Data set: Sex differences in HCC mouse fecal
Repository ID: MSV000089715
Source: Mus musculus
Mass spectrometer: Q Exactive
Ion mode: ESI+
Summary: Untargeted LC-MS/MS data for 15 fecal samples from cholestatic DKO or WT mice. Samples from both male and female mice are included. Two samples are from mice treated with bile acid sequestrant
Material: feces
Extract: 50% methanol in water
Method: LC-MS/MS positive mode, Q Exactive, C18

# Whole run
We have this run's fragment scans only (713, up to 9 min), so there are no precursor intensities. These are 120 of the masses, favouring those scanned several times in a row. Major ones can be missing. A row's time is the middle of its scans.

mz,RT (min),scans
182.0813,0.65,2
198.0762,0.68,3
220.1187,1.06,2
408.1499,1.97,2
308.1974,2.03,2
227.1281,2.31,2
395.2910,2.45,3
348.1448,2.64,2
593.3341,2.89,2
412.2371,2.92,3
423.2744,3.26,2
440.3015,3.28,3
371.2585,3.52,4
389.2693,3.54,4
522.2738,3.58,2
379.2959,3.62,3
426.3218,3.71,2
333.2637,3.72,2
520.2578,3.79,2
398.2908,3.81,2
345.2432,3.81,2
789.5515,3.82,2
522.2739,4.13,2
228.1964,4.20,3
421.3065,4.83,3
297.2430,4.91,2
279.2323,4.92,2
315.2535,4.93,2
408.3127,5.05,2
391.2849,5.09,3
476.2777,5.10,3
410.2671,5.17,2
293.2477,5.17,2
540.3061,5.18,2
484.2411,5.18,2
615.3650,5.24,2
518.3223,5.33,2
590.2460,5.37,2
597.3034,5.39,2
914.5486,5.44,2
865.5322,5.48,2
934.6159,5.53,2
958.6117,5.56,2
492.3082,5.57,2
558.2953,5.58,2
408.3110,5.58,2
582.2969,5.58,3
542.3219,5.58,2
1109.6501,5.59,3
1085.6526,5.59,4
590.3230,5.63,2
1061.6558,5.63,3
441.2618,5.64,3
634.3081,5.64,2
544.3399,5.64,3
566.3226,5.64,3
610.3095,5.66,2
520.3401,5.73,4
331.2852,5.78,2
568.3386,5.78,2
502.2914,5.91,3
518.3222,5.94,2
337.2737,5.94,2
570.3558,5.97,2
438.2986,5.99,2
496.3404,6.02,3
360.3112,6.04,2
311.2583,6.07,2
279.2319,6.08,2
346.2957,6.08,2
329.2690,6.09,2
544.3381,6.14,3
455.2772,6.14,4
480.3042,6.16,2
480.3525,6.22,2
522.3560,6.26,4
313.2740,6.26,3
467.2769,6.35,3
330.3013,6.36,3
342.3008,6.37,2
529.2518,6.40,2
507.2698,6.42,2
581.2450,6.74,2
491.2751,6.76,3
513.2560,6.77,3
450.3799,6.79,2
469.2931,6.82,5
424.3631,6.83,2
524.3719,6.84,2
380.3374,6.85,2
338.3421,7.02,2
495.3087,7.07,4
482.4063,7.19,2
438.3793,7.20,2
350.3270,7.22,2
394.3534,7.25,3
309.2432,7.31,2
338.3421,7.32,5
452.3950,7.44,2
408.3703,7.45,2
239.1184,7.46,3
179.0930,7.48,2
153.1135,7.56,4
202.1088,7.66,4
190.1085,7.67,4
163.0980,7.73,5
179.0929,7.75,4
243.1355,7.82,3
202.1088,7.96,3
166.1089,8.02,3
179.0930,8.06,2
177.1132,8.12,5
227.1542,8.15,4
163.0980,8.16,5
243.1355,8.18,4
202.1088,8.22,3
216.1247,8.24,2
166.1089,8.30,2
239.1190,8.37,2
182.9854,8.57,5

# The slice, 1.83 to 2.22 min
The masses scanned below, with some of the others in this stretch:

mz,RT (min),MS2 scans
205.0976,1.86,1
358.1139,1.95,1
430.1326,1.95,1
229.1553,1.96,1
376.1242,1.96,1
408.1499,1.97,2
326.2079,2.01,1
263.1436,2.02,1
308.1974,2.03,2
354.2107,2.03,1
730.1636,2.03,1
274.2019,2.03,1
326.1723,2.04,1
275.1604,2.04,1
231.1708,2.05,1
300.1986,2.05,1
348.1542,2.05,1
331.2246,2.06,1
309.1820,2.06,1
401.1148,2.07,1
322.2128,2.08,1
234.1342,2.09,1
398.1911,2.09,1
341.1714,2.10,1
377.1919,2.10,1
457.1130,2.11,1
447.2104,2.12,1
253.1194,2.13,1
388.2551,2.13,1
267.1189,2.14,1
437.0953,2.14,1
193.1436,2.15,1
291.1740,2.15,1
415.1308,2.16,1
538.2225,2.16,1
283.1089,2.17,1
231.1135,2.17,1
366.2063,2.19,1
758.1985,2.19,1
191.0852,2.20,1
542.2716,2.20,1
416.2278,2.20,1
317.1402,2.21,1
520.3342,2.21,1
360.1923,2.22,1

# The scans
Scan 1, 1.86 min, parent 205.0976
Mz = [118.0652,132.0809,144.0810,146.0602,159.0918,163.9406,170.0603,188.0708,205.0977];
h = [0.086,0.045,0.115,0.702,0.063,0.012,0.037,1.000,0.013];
C11H12N2O2, seen as [M+H]+. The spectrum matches Tryptophan, c12ccccc1[nH]cc2CC(N)C(=O)O (MSI level 2). Ambiguous: O=C(O)CNCc1c[nH]c2ccccc12 fits too.
Annotated peaks:
118.0652: C8H8N+ (loss of C3H5NO2)
132.0809: C9H10N+ (loss of C2H3NO2)
144.0810: C10H10N+ (loss of CH3NO2)
146.0602: C9H8NO+ (loss of C2H5NO)
159.0918: C10H11N2+ (loss of CH2O2)
170.0603: C11H8NO+ (loss of H2O + NH3)
188.0708: C11H10NO2+ (loss of NH3)
205.0977: C11H13N2O2+ precursor

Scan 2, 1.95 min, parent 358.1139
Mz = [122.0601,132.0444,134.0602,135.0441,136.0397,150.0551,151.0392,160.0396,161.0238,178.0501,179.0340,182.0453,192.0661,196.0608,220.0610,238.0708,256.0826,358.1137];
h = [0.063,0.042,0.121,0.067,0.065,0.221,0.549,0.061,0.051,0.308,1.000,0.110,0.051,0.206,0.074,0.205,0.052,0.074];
The ion is C15H20NO9+. Estimated probability 1.00.
Annotated peaks:
122.0601: C7H8NO+
132.0444: C8H6NO+
134.0602: C8H8NO+
135.0441: C8H7O2+
136.0397: C7H6NO2+
150.0551: C8H8NO2+
151.0392: C8H7O3+
160.0396: C9H6NO2+
161.0238: C9H5O3+
178.0501: C9H8NO3+
179.0340: C9H7O4+
182.0453: C8H8NO4+
192.0661: C10H10NO3+
196.0608: C9H10NO4+
220.0610: C11H10NO4+
238.0708: C11H12NO5+
256.0826: C11H14NO6+
358.1137: C15H20NO9+ precursor

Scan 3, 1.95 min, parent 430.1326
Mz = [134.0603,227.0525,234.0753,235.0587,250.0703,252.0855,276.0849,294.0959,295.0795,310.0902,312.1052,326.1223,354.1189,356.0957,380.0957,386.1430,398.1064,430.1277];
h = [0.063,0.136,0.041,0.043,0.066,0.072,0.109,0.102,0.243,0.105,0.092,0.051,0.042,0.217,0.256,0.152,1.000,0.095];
Ion C16H25NNaO11+, likely [M+Na]+ of C16H25NO11; structure open. Estimated probability 0.87.
Chance of each structure for C16H25NO11 [M+Na]+:
COC1(C(=O)O)CC(O)C(NC(C)=O)C(C(OC(C)=O)C(O)COC(C)=O)O1 (in silico) (0.06)
COC1(C(=O)O)CC(OC(C)=O)C(NC(C)=O)C(C(O)C(O)COC(C)=O)O1 (0.05)
other (0.89)
Annotated peaks:
134.0603: C8H8NO+
227.0525: C8H12NaO6+
234.0753: C12H12NO4+
235.0587: C10H12NaO5+
252.0855: C10H15NNaO5+
276.0849: C12H15NNaO5+
294.0959: C12H17NNaO6+
295.0795: C12H16NaO7+
310.0902: C12H17NNaO7+
312.1052: C12H19NNaO7+
326.1223: C13H21NNaO7+
354.1189: C16H20NO8+
356.0957: C13H19NNaO9+ (loss of C3H6O2)
386.1430: C15H25NNaO9+ (loss of CO2)
398.1064: C15H21NNaO10+ (loss of CH4O)
430.1277: C16H25NNaO11+ precursor

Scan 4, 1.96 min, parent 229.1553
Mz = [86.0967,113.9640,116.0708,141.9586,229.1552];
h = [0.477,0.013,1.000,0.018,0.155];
[M+H]+ of C11H20N2O3; a weak lead is H-Ile-Pro-OH, CCC(C)C(N)C(=O)N1CCCC1C(=O)O or something close to it. Estimated probability 0.64. Likely class: Carboxylic acids and derivatives.
Chance of each structure for C11H20N2O3 [M+H]+:
H-Ile-Pro-OH, CCC(C)C(N)C(=O)N1CCCC1C(=O)O (0.35)
Leucylproline, CC(C)CC(N)C(=O)N1CCCC1C(=O)O (0.13)
other (0.52)
Annotated peaks:
86.0967: C5H12N+
116.0708: C5H10NO2+
229.1552: C11H21N2O3+ precursor

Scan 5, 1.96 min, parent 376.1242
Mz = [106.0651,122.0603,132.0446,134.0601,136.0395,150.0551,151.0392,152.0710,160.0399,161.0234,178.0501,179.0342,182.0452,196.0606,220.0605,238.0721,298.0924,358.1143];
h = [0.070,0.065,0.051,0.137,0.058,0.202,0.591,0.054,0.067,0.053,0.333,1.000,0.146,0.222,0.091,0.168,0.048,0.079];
The ion is C15H22NO10+. Estimated probability 1.00.
Annotated peaks:
106.0651: C7H8N+
122.0603: C7H8NO+
132.0446: C8H6NO+
134.0601: C8H8NO+
136.0395: C7H6NO2+
150.0551: C8H8NO2+
151.0392: C8H7O3+
152.0710: C8H10NO2+
160.0399: C9H6NO2+
161.0234: C9H5O3+
178.0501: C9H8NO3+
179.0342: C9H7O4+
182.0452: C8H8NO4+
196.0606: C9H10NO4+
238.0721: C11H12NO5+
298.0924: C13H16NO7+ (loss of C2H6O3)
358.1143: C15H20NO9+ (loss of H2O)

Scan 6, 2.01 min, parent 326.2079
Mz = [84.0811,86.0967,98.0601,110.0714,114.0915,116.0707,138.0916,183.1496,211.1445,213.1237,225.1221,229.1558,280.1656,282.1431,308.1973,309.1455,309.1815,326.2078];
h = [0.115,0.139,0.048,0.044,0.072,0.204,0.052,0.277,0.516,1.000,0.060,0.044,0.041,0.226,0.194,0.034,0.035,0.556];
Ion C16H28N3O4+, likely [M+H]+ of C16H27N3O4; structure open. Estimated probability 0.94. Likely class: Polypeptides.
Chance of each structure for C16H27N3O4 [M+H]+:
Ile-Pro-Pro, CCC(C)C(N)C(=O)N1CCCC1C(=O)N1CCCC1C(=O)O (0.47)
Leu-Pro-Pro, CC(C)CC(N)C(=O)N1CCCC1C(=O)N1CCCC1C(=O)O (0.32)
other (0.21)
Annotated peaks:
84.0811: C5H10N+
86.0967: C5H12N+
98.0601: C5H8NO+
110.0714: C5H8N3+
114.0915: C6H12NO+
116.0707: C5H10NO2+
138.0916: C8H12NO+
183.1496: C10H19N2O+
211.1445: C11H19N2O2+
213.1237: C10H17N2O3+
229.1558: C11H21N2O3+ (loss of C5H7NO)
280.1656: C14H22N3O3+ (loss of C2H6O)
308.1973: C16H26N3O3+ (loss of H2O)
326.2078: C16H28N3O4+ precursor

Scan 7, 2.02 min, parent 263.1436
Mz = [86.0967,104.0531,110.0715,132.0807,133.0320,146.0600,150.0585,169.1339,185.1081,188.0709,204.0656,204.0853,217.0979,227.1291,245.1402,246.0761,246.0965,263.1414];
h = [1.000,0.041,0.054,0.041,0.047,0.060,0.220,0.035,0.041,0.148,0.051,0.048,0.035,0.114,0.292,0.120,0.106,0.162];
Ion C11H23N2O3S+, likely [M+H]+ of C11H22N2O3S; structure open. Estimated probability 0.82. Likely class: Carboxylic acids and derivatives.
Annotated peaks:
86.0967: C5H12N+
104.0531: C4H10NS+
132.0807: C9H10N+
133.0320: C5H9O2S+
150.0585: C5H12NO2S+
263.1414: C11H23N2O3S+ precursor

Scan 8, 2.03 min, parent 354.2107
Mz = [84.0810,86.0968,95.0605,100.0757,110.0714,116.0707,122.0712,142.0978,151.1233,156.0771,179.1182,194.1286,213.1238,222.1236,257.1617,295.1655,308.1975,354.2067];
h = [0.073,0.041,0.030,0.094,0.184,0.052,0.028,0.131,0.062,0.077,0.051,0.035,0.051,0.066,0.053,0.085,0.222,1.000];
Low-mass fragments fit 156.0771 C6H10N3O2+, 151.1233 C9H15N2+, 142.0978 C6H12N3O+, 122.0712 C6H8N3+, 116.0707 C5H10NO2+, 110.0714 C5H8N3+, 100.0757 C5H10NO+, 95.0605 C5H7N2+, 86.0968 C5H12N+, 84.0810 C5H10N+.

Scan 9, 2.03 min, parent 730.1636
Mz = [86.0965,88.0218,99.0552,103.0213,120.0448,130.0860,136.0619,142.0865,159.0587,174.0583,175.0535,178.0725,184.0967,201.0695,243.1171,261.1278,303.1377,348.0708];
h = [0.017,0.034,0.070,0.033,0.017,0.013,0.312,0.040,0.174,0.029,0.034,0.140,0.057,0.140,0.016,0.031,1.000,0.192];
Tentatively 3'-dephospho-acetyl-coenzyme A, CC(=O)SCCNC(=O)CCNC(=O)C(O)C(C)(C)COP(=O)(O)OP(=O)(O)OCC1OC(n2cnc3c(N)ncnc32)C(O)C1O (C23H37N7O14P2S, [M+H]+). Estimated probability 0.70.
Chance of each structure for C23H37N7O14P2S [M+H]+:
3'-dephospho-acetyl-coenzyme A, CC(=O)SCCNC(=O)CCNC(=O)C(O)C(C)(C)COP(=O)(O)OP(=O)(O)OCC1OC(n2cnc3c(N)ncnc32)C(O)C1O (0.70)
other (0.30)
Annotated peaks:
99.0552: C4H7N2O+
136.0619: C5H6N5+
142.0865: C7H12NO2+
159.0587: C6H11N2OS+
178.0725: C7H8N5O+

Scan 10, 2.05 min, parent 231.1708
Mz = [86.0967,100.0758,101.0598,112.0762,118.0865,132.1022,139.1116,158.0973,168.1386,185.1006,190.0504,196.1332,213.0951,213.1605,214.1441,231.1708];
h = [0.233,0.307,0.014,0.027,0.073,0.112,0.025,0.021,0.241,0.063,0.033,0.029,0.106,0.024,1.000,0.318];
[M+H]+ of C11H22N2O3; a weak lead is 2-(5-aminopentanoylamino)-4-methylpentanoic acid, CC(C)CC(NC(=O)CCCCN)C(=O)O or something close to it. Estimated probability 0.64. Likely class: Carboxylic acids and derivatives.
Annotated peaks:
86.0967: C5H12N+
100.0758: C5H10NO+
118.0865: C5H12NO2+
132.1022: C6H14NO2+ (loss of C5H9NO)
168.1386: C10H18NO+ (loss of CH5NO2)
214.1441: C11H20NO3+ (loss of NH3)
231.1708: C11H23N2O3+ precursor

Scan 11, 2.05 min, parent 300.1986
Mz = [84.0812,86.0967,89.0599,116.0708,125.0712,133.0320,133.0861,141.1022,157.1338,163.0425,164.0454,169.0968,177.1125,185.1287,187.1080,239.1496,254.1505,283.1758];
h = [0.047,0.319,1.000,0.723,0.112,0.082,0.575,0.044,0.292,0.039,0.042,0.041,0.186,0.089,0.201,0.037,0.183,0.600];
Low-mass fragments fit 116.0708 C5H10NO2+, 89.0599 C4H9O2+, 86.0967 C5H12N+.

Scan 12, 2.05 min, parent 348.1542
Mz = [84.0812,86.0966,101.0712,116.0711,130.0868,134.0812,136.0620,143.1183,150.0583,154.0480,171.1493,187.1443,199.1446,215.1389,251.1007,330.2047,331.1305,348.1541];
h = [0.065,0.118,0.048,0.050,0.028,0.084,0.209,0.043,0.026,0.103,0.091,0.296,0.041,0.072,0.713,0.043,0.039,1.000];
Ion C15H23N3NaO5+, likely [M+Na]+ of C15H23N3O5; structure open. A better scan would help confirm this. Estimated probability 0.88.
Chance of each structure for C15H23N3O5 [M+Na]+:
O=C(O)C1CCCN1C(=O)C1CCCN1C(=O)C1CC(O)CN1 (0.16)
CC(=O)NC(C)C(=O)N1CCCC1C(=O)N1CCCC1C(=O)O (in silico) (0.07)
other (0.77)
Annotated peaks:
84.0812: C5H10N+
86.0966: C5H12N+
101.0712: C4H9N2O+
116.0711: C5H10NO2+
134.0812: C5H12NO3+
143.1183: C7H15N2O+
154.0480: C5H9NNaO3+
171.1493: C9H19N2O+
187.1443: C9H19N2O2+
199.1446: C10H19N2O2+
215.1389: C10H19N2O3+
251.1007: C10H16N2NaO4+ (loss of C5H7NO)
348.1541: C15H23N3NaO5+ precursor

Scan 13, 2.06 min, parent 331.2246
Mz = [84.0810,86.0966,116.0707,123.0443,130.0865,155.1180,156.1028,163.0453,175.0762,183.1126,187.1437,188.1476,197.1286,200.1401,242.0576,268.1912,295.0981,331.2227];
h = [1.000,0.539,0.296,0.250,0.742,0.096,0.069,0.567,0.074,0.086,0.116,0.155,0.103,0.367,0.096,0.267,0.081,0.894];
Low-mass fragments fit 156.1028 C8H14NO2+, 130.0865 C6H12NO2+, 123.0443 C7H7O2+, 116.0707 C5H10NO2+, 86.0966 C5H12N+, 84.0810 C5H10N+.

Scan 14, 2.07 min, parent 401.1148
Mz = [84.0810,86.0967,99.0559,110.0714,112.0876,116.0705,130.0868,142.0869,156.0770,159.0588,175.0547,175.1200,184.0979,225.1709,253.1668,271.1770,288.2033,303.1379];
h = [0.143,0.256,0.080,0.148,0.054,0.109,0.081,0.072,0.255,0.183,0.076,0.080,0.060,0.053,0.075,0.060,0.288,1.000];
[M+H]+ of C13H25N2O8PS; a weak lead is S-acetylphosphopantotheine, CC(=O)SCCNC(=O)CCNC(=O)C(O)C(C)(C)COP(=O)(O)O or something close to it. Estimated probability 0.51. Likely class: Carboxylic acids and derivatives.
Chance of each structure for C13H25N2O8PS [M+H]+:
S-acetylphosphopantotheine, CC(=O)SCCNC(=O)CCNC(=O)C(O)C(C)(C)COP(=O)(O)O (0.43)
other (0.57)
Annotated peaks:
84.0810: C5H10N+
86.0967: C5H12N+
99.0559: C4H7N2O+
116.0705: C5H10NO2+
130.0868: C6H12NO2+
142.0869: C7H12NO2+
159.0588: C6H11N2OS+
184.0979: C9H14NO3+
253.1668: C10H26N2O3P+
303.1379: C13H23N2O4S+ (loss of H3PO4)

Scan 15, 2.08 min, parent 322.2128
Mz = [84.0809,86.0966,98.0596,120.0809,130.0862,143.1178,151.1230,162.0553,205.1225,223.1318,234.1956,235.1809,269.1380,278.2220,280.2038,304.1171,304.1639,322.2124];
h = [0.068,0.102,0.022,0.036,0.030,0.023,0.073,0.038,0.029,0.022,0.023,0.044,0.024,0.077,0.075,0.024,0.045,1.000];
Neutral losses: CO2 to 278.2220. Tentative formulas, best first: C17H28N3O3+, score 0.57. Top candidate: [M+H]+ of C17H27N3O3. Assuming C17H28N3O3+: fragments: 278.2220 C16H28N3O+, 235.1809 C14H23N2O+, 205.1225 C13H17O2+, 162.0553 C9H8NO2+, 151.1230 C9H15N2+, 143.1178 C7H15N2O+, 130.0862 C6H12NO2+, 120.0809 C8H10N+, 98.0596 C5H8NO+, 86.0966 C5H12N+, 84.0809 C5H10N+.

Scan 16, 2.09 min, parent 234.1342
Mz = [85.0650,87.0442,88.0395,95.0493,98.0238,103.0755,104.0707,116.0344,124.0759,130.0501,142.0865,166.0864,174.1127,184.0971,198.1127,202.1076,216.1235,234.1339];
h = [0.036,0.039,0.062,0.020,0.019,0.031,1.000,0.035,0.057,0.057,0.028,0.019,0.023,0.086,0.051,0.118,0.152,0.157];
Tentatively Methyl pantothenate, COC(=O)CCNC(=O)C(O)C(C)(C)CO (C10H19NO5, [M+H]+). Estimated probability 0.65.
Chance of each structure for C10H19NO5 [M+H]+:
Methyl pantothenate, COC(=O)CCNC(=O)C(O)C(C)(C)CO (0.65)
other (0.35)
Annotated peaks:
88.0395: C3H6NO2+
104.0707: C4H10NO2+
124.0759: C7H10NO+
130.0501: C5H8NO3+
184.0971: C9H14NO3+
198.1127: C10H16NO3+ (loss of 2 H2O)
202.1076: C9H16NO4+ (loss of CH4O)
216.1235: C10H18NO4+ (loss of H2O)
234.1339: C10H20NO5+ precursor

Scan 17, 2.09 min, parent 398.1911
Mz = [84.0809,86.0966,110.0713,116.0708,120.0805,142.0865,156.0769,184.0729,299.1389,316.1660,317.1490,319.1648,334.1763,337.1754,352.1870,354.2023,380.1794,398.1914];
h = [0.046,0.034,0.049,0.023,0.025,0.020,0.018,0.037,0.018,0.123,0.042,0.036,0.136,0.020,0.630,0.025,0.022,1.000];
Ion formula probably C18H28N3O7+. Estimated probability 0.64.
Annotated peaks:
84.0809: C5H10N+
86.0966: C5H12N+
110.0713: C5H8N3+
316.1660: C17H22N3O3+
317.1490: C17H21N2O4+
319.1648: C17H23N2O4+ (loss of CH5NO3)
334.1763: C17H24N3O4+ (loss of CH2O2 + H2O)
352.1870: C17H26N3O5+ (loss of CH2O2)
398.1914: C18H28N3O7+ precursor

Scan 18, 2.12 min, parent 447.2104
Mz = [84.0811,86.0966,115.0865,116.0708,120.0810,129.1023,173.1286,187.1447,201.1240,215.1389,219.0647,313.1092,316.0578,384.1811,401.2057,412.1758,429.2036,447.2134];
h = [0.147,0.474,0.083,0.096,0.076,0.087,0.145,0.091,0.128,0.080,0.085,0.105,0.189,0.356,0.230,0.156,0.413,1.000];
Neutral losses: CH2O2 to 401.2057. Low-mass fragments fit 120.0810 C8H10N+, 116.0708 C5H10NO2+, 115.0865 C5H11N2O+, 86.0966 C5H12N+, 84.0811 C5H10N+. Tentative formulas, best first: C19H32KN6O4+, score 0.14.

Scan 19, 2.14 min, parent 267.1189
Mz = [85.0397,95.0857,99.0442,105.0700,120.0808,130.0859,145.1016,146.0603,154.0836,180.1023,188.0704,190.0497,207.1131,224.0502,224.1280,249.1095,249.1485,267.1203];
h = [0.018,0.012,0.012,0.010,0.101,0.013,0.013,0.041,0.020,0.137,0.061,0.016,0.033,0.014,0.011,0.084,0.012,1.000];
Neutral losses: H2O to 249.1095. Low-mass fragments fit 105.0700 C8H9+, 99.0442 C5H7O2+, 95.0857 C7H11+, 85.0397 C3H5N2O+.

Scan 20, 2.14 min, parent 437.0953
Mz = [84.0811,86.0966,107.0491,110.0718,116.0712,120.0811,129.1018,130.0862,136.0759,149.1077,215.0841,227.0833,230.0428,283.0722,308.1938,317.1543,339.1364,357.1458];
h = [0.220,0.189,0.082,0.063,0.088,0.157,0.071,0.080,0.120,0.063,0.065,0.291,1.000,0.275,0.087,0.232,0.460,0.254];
Low-mass fragments fit 149.1077 C9H13N2+, 136.0759 C8H10NO+, 120.0811 C8H10N+, 116.0712 C5H10NO2+, 86.0966 C5H12N+, 84.0811 C5H10N+.

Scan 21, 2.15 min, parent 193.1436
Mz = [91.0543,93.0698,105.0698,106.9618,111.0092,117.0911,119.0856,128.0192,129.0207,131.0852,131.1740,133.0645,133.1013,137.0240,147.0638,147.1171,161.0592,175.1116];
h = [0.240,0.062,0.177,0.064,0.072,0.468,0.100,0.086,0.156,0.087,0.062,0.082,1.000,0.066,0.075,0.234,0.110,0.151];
Ion formula probably C9H21O4+. This spectrum alone may not be enough to confirm it. Much of the strong signal is not assigned to this ion.

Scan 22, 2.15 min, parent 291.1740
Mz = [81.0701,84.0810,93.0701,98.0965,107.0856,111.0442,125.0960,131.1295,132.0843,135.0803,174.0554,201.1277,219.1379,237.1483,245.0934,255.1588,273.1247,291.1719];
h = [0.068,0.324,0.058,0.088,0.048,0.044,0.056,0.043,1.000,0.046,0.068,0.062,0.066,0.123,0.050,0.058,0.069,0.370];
Ion C13H27N2O3S+, likely [M+H]+ of C13H26N2O3S; structure open. Estimated probability 0.88. Likely class: Carboxylic acids and derivatives.
Annotated peaks:
81.0701: C6H9+
84.0810: C5H10N+
93.0701: C7H9+
98.0965: C6H12N+
107.0856: C8H11+
111.0442: C6H7O2+
125.0960: C8H13O+
132.0843: C6H14NS+
135.0803: C9H11O+
291.1719: C13H27N2O3S+ precursor

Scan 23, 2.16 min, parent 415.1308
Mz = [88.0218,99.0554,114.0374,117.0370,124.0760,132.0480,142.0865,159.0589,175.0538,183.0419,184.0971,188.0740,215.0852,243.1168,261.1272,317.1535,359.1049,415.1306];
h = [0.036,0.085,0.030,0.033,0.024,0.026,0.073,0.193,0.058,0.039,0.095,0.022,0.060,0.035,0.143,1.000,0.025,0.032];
Likely CCC(=O)SCCNC(=O)CCNC(=O)C(O)C(C)(C)COP(=O)(O)O (C14H27N2O8PS, [M+H]+). Estimated probability 0.74.
Chance of each structure for C14H27N2O8PS [M+H]+:
CCC(=O)SCCNC(=O)CCNC(=O)C(O)C(C)(C)COP(=O)(O)O (0.74)
other (0.26)
Annotated peaks:
99.0554: C4H7N2O+
142.0865: C7H12NO2+
159.0589: C6H11N2OS+
184.0971: C9H14NO3+
215.0852: C9H15N2O2S+
261.1272: C11H21N2O3S+
317.1535: C14H25N2O4S+ (loss of H3PO4)
415.1306: C14H28N2O8PS+ precursor

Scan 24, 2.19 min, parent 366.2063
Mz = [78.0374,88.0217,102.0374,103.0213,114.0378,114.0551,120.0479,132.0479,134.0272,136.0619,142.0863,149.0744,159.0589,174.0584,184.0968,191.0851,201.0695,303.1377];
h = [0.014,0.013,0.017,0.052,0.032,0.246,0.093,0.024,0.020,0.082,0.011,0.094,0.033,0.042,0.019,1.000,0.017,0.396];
Tentative formulas, best first: C15H32N3O5S+, score 0.76. Top candidate: [M+H]+ of C15H31N3O5S. Assuming C15H32N3O5S+: peaks explained: 303.1377 C13H23N2O4S+, 174.0584 C7H12NO2S+, 149.0744 C5H13N2OS+, 120.0479 C4H10NOS+, 114.0551 C5H8NO2+, 103.0213 C4H7OS+.

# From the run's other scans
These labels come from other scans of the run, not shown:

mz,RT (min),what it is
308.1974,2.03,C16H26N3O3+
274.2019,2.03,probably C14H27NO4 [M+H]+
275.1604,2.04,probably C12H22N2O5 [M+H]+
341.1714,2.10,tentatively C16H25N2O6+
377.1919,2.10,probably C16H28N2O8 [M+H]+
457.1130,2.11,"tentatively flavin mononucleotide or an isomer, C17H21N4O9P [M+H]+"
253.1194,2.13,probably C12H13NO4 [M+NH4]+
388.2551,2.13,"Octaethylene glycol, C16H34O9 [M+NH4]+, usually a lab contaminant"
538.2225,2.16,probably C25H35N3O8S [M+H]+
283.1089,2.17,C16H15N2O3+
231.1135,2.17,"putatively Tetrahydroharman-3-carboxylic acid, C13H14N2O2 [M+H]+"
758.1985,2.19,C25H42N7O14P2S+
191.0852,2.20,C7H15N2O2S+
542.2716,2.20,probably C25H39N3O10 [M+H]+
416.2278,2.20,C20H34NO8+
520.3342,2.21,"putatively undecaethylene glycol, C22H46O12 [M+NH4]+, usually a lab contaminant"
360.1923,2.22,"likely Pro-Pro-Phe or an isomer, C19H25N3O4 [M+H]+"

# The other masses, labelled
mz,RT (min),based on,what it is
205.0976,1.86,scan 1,"putatively Tryptophan or an isomer, C11H12N2O2 [M+H]+"
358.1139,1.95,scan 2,C15H20NO9+
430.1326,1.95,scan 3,probably C16H25NO11 [M+Na]+
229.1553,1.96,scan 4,"tentatively H-Ile-Pro-OH or an isomer, C11H20N2O3 [M+H]+"
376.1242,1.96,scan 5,C15H22NO10+
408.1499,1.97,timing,probably [M+H]+ of the molecule that gives 430.1326 (C16H25NO11)
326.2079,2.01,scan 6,probably C16H27N3O4 [M+H]+
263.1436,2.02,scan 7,probably C11H22N2O3S [M+H]+
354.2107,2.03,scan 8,unassigned
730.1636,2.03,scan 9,"tentatively 3'-dephospho-acetyl-coenzyme A, C23H37N7O14P2S [M+H]+"
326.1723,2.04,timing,probably [M+H]+ of the molecule that gives 348.1542 (C15H23N3O5)
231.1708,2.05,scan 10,"tentatively 2-(5-aminopentanoylamino)-4-methylpentanoic acid or an isomer, C11H22N2O3 [M+H]+"
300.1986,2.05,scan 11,unassigned
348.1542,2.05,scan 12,probably C15H23N3O5 [M+Na]+
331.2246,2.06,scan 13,unassigned
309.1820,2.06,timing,probably [M+H-NH3]+ of the molecule that gives 326.2079 (C16H27N3O4)
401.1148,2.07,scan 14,"tentatively S-acetylphosphopantotheine or an isomer, C13H25N2O8PS [M+H]+"
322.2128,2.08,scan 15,unassigned
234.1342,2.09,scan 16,"tentatively Methyl pantothenate, C10H19NO5 [M+H]+"
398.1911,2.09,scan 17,tentatively C18H28N3O7+
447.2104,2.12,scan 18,unassigned
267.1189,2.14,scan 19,unassigned
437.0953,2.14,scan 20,unassigned
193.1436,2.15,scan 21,tentatively C9H21O4+ (the spectrum may be mixed)
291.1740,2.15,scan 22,probably C13H26N2O3S [M+H]+
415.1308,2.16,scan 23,"likely CCC(=O)SCCNC(=O)CCNC(=O)C(O)C(C)(C)COP(=O)(O)O, C14H27N2O8PS [M+H]+"
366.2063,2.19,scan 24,unassigned
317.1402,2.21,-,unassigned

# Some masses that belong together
- At 1.95 min, 2 masses probably come from one molecule, C16H25NO11: 430.1326 [M+Na]+ and 408.1499 [M+H]+.
- At 2.01 min, 2 masses probably come from one molecule, C16H27N3O4: 326.2079 [M+H]+ and 309.1820 [M+H-NH3]+.
- At 2.05 min, 2 masses probably come from one molecule, C15H23N3O5: 348.1542 [M+Na]+ and 326.1723 [M+H]+.